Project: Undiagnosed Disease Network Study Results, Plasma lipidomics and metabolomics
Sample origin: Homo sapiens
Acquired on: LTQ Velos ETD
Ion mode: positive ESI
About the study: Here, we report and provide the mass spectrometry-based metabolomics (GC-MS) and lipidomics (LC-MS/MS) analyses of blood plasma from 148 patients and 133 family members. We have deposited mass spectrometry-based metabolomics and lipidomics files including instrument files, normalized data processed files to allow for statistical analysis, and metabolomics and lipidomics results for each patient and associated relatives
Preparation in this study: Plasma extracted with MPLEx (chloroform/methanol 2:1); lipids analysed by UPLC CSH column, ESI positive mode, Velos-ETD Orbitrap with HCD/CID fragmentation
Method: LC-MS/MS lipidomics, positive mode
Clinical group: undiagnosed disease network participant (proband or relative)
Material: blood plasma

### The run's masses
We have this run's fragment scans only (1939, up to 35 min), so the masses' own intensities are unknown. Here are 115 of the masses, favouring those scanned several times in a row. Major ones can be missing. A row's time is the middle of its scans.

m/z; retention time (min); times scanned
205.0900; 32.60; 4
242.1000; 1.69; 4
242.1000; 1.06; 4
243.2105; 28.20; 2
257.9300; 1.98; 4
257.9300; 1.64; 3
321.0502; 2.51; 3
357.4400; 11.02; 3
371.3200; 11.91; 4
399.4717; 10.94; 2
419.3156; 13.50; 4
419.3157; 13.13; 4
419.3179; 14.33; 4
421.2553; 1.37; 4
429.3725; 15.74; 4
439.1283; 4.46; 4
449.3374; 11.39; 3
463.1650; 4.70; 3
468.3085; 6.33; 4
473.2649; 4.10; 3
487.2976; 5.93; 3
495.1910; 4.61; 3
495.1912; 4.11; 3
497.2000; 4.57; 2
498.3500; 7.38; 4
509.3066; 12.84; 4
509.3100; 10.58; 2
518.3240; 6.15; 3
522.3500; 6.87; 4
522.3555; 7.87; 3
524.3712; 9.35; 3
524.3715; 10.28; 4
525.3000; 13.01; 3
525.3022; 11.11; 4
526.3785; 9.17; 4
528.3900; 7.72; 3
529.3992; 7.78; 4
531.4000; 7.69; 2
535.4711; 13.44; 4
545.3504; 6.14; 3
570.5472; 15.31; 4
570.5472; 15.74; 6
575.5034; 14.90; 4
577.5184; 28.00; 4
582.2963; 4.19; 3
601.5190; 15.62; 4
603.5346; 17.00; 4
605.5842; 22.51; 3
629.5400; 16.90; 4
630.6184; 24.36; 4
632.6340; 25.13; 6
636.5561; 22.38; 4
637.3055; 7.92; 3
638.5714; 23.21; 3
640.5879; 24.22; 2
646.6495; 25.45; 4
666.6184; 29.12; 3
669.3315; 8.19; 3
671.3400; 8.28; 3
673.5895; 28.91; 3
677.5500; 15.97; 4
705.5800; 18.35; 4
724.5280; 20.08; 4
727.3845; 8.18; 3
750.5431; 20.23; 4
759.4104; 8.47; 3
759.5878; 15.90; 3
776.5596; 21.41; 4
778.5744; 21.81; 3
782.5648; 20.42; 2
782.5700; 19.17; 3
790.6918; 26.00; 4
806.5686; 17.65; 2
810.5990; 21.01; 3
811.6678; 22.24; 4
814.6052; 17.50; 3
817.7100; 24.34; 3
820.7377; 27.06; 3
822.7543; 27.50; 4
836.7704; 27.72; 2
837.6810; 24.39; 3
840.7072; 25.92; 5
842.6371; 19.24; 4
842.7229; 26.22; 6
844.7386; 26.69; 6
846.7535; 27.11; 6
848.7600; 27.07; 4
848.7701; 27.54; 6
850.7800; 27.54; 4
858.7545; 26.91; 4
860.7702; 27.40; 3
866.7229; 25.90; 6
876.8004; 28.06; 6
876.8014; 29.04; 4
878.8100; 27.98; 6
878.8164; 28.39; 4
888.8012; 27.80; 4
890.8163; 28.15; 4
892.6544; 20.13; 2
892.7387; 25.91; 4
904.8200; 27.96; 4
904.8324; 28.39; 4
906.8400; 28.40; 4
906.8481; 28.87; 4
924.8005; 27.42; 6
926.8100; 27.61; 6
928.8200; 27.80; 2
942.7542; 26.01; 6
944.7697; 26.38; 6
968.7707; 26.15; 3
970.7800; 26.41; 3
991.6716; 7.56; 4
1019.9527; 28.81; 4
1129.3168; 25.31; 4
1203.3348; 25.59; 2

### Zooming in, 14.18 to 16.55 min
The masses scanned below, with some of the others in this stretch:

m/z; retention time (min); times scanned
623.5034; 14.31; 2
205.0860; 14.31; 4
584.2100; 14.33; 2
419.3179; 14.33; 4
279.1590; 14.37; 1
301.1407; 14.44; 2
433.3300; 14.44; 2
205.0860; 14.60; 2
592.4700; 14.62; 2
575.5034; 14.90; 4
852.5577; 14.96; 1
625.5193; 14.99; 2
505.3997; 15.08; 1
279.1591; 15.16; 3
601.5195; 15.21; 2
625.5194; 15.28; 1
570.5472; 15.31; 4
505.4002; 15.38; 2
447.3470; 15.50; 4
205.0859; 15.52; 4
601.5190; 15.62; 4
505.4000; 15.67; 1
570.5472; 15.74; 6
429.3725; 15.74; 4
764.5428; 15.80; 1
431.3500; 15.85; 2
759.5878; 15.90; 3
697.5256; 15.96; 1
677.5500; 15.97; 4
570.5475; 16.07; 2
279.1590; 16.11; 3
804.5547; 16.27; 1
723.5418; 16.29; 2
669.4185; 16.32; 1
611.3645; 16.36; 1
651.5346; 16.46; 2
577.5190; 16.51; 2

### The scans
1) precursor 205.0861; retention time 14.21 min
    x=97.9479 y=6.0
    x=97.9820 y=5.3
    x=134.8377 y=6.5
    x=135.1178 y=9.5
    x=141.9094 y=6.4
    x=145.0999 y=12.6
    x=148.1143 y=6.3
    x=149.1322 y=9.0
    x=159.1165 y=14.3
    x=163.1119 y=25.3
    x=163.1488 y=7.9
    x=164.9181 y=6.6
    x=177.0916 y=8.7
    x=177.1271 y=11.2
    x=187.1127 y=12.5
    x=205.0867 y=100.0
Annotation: The ion is C12H13O3+. This scan alone may not settle the call.

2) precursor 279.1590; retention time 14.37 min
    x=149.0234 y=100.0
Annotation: [M+H]+ of C16H22O4; a weak lead is Dibutyl phthalate, CCCCOC(=O)c1ccccc1C(=O)OCCCC or something close to it. Class: Benzene and substituted derivatives.
Peaks: 149.0234: C8H5O3+ (loss of C8H18O)

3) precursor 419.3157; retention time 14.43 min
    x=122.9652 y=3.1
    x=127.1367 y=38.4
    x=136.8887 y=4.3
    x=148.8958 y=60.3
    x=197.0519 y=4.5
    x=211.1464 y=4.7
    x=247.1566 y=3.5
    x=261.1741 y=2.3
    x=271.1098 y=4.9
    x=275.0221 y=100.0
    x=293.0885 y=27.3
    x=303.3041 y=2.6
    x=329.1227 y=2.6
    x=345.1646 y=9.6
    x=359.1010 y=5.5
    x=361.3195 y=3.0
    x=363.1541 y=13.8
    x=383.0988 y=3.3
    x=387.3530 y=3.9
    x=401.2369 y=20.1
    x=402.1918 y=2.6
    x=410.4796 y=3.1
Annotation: The ion is C26H43O4+. This scan alone may not settle the call. Much of the strong signal is not assigned to this ion.

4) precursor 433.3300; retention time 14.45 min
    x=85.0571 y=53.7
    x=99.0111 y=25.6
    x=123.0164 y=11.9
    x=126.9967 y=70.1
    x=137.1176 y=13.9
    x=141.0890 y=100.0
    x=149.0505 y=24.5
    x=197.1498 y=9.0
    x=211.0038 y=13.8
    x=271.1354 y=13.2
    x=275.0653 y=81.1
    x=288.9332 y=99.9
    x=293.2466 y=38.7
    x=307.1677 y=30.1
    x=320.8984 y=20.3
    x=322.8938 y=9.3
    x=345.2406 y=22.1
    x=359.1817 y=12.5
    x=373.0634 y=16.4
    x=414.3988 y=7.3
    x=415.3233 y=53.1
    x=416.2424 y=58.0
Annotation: Ion formula probably C27H45O4+. This scan alone may not settle the call. Much of the strong signal is not assigned to this ion.

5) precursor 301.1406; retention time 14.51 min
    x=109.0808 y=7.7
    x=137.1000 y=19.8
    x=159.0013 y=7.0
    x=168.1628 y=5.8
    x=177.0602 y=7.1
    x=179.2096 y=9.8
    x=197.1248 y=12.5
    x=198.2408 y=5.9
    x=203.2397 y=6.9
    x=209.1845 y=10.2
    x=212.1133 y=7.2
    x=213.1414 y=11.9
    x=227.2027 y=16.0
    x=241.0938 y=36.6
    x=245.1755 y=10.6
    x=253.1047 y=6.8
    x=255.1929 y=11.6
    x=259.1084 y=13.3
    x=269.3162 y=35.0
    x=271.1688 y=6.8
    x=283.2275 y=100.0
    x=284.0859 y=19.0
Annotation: The ion is C16H22NaO4+. Another ion of the same compound would help confirm this. Much of the strong signal is not assigned to this ion.

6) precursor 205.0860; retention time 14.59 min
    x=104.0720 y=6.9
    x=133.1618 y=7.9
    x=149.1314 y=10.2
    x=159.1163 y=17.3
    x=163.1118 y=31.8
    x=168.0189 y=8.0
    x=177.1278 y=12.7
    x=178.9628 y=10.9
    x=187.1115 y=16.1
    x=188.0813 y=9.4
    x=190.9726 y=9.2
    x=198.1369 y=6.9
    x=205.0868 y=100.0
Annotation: Ion formula probably C12H13O3+. This scan alone may not settle the call.

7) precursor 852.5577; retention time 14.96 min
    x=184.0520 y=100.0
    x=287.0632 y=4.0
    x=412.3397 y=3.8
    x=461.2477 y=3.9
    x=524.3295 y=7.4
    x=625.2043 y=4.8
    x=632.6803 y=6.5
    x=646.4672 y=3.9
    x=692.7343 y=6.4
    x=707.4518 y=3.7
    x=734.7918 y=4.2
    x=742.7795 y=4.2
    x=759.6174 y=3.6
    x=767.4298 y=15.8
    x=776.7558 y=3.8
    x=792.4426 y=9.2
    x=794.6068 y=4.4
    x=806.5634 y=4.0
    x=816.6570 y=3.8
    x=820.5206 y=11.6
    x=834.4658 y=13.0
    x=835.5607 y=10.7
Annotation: Ion formula probably C43H83NO13P+. Another ion of the same compound would help confirm this.

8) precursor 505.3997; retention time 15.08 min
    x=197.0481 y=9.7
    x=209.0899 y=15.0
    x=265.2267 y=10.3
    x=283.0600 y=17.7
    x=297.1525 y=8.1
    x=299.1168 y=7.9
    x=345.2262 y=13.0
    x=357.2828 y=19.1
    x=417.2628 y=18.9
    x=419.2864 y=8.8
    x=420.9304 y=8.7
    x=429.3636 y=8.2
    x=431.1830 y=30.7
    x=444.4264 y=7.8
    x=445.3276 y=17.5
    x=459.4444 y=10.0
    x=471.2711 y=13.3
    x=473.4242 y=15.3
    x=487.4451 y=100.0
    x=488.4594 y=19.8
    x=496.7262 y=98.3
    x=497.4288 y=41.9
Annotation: Ion formula probably C30H53N2O4+. This scan alone may not settle the call. Much of the strong signal is not assigned to this ion.

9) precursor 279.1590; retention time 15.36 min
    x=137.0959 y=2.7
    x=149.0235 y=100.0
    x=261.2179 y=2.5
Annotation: [M+H]+ of C16H22O4; a weak lead is Dibutyl phthalate, CCCCOC(=O)c1ccccc1C(=O)OCCCC or something close to it. Class: Benzene and substituted derivatives.
Peaks: 149.0235: C8H5O3+ (loss of C8H18O)

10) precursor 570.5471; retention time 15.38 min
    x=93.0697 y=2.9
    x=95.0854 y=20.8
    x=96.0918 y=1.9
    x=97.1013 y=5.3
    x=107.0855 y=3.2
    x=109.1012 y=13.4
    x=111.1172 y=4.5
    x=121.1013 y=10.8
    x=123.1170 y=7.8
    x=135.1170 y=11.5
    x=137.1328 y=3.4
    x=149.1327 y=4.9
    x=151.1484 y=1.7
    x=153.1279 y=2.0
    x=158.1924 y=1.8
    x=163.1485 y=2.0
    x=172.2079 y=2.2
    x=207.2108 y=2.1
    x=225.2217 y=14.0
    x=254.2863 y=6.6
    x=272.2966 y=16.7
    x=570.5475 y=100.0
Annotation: Fragments with one fitting formula: 163.1485 C12H19+, 153.1279 C10H17O+, 151.1484 C11H19+, 149.1327 C11H17+, 137.1328 C10H17+, 135.1170 C10H15+, 123.1170 C9H15+, 121.1013 C9H13+, 111.1172 C8H15+, 109.1012 C8H13+, 107.0855 C8H11+, 97.1013 C7H13+, 95.0854 C7H11+, 93.0697 C7H9+. No formula scored well. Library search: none.

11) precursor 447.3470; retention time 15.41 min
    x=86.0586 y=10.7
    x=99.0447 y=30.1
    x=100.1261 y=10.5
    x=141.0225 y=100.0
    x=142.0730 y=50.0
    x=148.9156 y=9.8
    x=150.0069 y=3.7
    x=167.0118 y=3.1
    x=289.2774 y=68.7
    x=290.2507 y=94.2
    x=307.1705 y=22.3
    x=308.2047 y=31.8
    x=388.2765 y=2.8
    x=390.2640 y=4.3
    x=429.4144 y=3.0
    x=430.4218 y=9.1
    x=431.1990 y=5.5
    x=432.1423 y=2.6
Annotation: Ion formula probably C28H47O4+. This scan alone may not settle the call. Much of the strong signal is not assigned to this ion.

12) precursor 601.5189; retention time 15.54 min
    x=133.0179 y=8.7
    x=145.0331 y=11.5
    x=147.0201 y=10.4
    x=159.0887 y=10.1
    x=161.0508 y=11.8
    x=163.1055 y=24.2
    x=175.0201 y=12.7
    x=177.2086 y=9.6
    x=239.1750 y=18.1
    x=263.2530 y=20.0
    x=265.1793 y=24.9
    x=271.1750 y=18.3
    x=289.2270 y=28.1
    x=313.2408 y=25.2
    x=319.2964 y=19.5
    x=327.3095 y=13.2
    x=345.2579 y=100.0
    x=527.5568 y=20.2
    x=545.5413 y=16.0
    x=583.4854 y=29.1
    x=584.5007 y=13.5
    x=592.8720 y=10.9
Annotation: Ion formula probably C39H69O4+. This scan alone may not settle the call. Much of the strong signal is not assigned to this ion.

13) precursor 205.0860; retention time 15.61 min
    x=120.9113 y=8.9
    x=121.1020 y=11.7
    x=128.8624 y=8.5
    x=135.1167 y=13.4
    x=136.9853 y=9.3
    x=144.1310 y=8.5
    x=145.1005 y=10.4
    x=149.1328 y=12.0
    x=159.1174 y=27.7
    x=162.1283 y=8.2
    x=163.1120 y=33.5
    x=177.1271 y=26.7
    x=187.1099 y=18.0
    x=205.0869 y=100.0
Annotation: Ion formula probably C12H13O3+. This scan alone may not settle the call.

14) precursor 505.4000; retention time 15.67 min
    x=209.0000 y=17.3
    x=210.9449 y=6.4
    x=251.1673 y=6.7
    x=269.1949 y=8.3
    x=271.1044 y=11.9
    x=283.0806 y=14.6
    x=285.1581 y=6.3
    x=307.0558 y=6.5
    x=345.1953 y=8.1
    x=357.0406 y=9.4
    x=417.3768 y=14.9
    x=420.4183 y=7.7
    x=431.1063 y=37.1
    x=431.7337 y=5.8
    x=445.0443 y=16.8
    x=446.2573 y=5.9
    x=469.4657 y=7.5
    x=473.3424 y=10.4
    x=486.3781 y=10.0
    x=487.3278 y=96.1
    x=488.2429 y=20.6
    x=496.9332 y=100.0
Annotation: Ion formula probably C30H53N2O4+. This scan alone may not settle the call. Much of the strong signal is not assigned to this ion.

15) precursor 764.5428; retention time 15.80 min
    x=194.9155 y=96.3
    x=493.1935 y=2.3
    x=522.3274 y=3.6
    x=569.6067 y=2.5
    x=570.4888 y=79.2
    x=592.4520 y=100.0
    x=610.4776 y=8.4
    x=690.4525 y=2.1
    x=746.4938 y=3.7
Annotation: Ion formula probably C40H79NO10P+. This scan alone may not settle the call.

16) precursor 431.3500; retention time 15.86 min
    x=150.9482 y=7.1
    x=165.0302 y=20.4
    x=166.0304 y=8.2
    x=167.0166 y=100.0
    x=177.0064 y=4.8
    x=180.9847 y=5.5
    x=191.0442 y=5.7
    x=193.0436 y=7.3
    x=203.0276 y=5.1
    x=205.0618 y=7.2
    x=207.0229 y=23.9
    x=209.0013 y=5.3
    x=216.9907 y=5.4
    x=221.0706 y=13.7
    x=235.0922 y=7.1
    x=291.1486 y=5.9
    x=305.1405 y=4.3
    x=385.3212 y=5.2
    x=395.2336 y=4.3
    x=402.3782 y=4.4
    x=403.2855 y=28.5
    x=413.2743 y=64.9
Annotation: The ion is C28H47O3+. This scan alone may not settle the call. Much of the strong signal is not assigned to this ion.

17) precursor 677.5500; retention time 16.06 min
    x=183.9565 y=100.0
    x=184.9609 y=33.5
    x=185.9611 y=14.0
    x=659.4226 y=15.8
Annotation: Likely inorganic or metal-containing ion.

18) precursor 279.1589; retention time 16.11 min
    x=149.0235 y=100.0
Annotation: [M+H]+ of C16H22O4; a weak lead is Dibutyl phthalate, CCCCOC(=O)c1ccccc1C(=O)OCCCC or something close to it. Class: Benzene and substituted derivatives.
Peaks: 149.0235: C8H5O3+ (loss of C8H18O)

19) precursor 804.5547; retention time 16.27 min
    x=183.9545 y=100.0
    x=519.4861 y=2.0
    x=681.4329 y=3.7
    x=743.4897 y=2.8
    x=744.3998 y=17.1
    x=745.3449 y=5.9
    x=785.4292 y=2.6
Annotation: The ion is C46H79NO8P+. This scan alone may not settle the call.

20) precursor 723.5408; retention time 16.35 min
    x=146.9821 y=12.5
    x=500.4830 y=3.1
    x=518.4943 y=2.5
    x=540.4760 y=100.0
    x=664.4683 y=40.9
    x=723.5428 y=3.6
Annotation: A weak lead: SM 34:2;O2, C39H77N2O6P, [M+Na]+.
Peaks: 146.9821: C2H5NaO4P+ | 664.4683: C36H68NNaO6P+ (loss of C3H9N) | 723.5428: precursor

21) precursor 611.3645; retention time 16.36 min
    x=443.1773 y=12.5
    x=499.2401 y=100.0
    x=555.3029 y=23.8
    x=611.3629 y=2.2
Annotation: Ion formula probably C40H52O3P+. Class: Benzene and substituted derivatives.
Peaks: 443.1773: C28H28O3P+ (loss of C12H24) | 499.2401: C32H36O3P+ (loss of C8H16) | 555.3029: C36H44O3P+ (loss of C4H8) | 611.3629: precursor
Possible structures for C40H51O3P [M+H]+ (probability): CC(C)(C)c1ccc(OP(Oc2ccc(-c3ccccc3)cc2)Oc2ccc(C(C)(C)C)cc2C(C)(C)C)c(C(C)(C)C)c1 (in silico), p=10% | not listed, p=90%

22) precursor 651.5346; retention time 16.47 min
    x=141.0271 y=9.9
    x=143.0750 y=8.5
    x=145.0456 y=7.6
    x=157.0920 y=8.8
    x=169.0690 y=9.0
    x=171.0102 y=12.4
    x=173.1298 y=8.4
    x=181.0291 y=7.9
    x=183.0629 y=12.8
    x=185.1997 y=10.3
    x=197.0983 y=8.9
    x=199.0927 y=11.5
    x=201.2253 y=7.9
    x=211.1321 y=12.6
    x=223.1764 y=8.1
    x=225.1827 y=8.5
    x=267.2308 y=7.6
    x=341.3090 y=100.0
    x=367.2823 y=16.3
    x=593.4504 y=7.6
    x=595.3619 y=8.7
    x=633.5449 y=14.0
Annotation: The ion is C43H71O4+. This scan alone may not settle the call. Much of the strong signal is not assigned to this ion.

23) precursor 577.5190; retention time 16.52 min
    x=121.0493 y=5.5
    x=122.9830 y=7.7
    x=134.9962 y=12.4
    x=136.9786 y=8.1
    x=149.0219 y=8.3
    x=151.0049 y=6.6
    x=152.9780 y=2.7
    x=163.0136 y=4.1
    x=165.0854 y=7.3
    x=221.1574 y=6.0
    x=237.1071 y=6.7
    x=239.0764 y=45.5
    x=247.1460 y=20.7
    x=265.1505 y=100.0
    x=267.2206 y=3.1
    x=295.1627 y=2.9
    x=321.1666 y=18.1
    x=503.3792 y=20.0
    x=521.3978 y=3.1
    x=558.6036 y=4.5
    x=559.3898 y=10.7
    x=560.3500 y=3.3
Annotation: The ion is C37H69O4+. This scan alone may not settle the call. Much of the strong signal is not assigned to this ion.

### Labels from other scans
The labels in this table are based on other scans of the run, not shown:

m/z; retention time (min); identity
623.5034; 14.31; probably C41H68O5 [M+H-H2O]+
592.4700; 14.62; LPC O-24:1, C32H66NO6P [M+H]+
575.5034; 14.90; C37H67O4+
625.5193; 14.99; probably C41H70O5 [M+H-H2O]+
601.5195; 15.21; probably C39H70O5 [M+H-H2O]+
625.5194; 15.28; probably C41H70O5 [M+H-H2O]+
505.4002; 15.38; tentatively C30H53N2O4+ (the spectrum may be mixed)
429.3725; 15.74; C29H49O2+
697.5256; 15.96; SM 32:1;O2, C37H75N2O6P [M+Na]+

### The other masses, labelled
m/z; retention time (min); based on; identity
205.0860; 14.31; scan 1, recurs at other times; probably C12H13O3+ (perhaps background, or a peak's tail)
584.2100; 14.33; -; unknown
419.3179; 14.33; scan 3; probably C26H43O4+ (the spectrum may be mixed)
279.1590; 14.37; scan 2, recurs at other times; tentatively Dibutyl phthalate or an isomer, C16H22O4 [M+H]+, usually a lab contaminant (perhaps background, or a peak's tail)
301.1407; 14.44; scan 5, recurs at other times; probably C16H22NaO4+ (the spectrum may be mixed) (perhaps background, or a peak's tail)
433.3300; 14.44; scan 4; tentatively C27H45O4+ (the spectrum may be mixed)
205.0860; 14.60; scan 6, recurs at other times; tentatively C12H13O3+ (perhaps background, or a peak's tail)
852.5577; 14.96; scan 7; tentatively C43H83NO13P+
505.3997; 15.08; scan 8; tentatively C30H53N2O4+ (the spectrum may be mixed)
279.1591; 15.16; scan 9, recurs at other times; tentatively Dibutyl phthalate or an isomer, C16H22O4 [M+H]+, usually a lab contaminant (perhaps background, or a peak's tail)
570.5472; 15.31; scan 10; unknown
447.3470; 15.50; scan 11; tentatively C28H47O4+ (the spectrum may be mixed)
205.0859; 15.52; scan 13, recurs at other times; tentatively C12H13O3+ (perhaps background, or a peak's tail)
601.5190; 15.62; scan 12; tentatively C39H69O4+ (the spectrum may be mixed)
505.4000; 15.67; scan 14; tentatively C30H53N2O4+ (the spectrum may be mixed)
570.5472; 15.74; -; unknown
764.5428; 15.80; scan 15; tentatively C40H79NO10P+
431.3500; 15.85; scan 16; probably C28H47O3+ (the spectrum may be mixed)
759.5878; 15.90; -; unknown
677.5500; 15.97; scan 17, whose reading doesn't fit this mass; unknown
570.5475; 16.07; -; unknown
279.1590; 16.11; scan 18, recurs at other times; tentatively Dibutyl phthalate or an isomer, C16H22O4 [M+H]+, usually a lab contaminant (perhaps background, or a peak's tail)
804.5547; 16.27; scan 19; probably C46H79NO8P+
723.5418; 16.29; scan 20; tentatively SM 34:2;O2, C39H77N2O6P [M+Na]+
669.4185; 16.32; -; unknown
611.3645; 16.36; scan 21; tentatively C40H52O3P+
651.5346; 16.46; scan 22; probably C43H71O4+ (the spectrum may be mixed)
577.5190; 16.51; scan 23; probably C37H69O4+ (the spectrum may be mixed)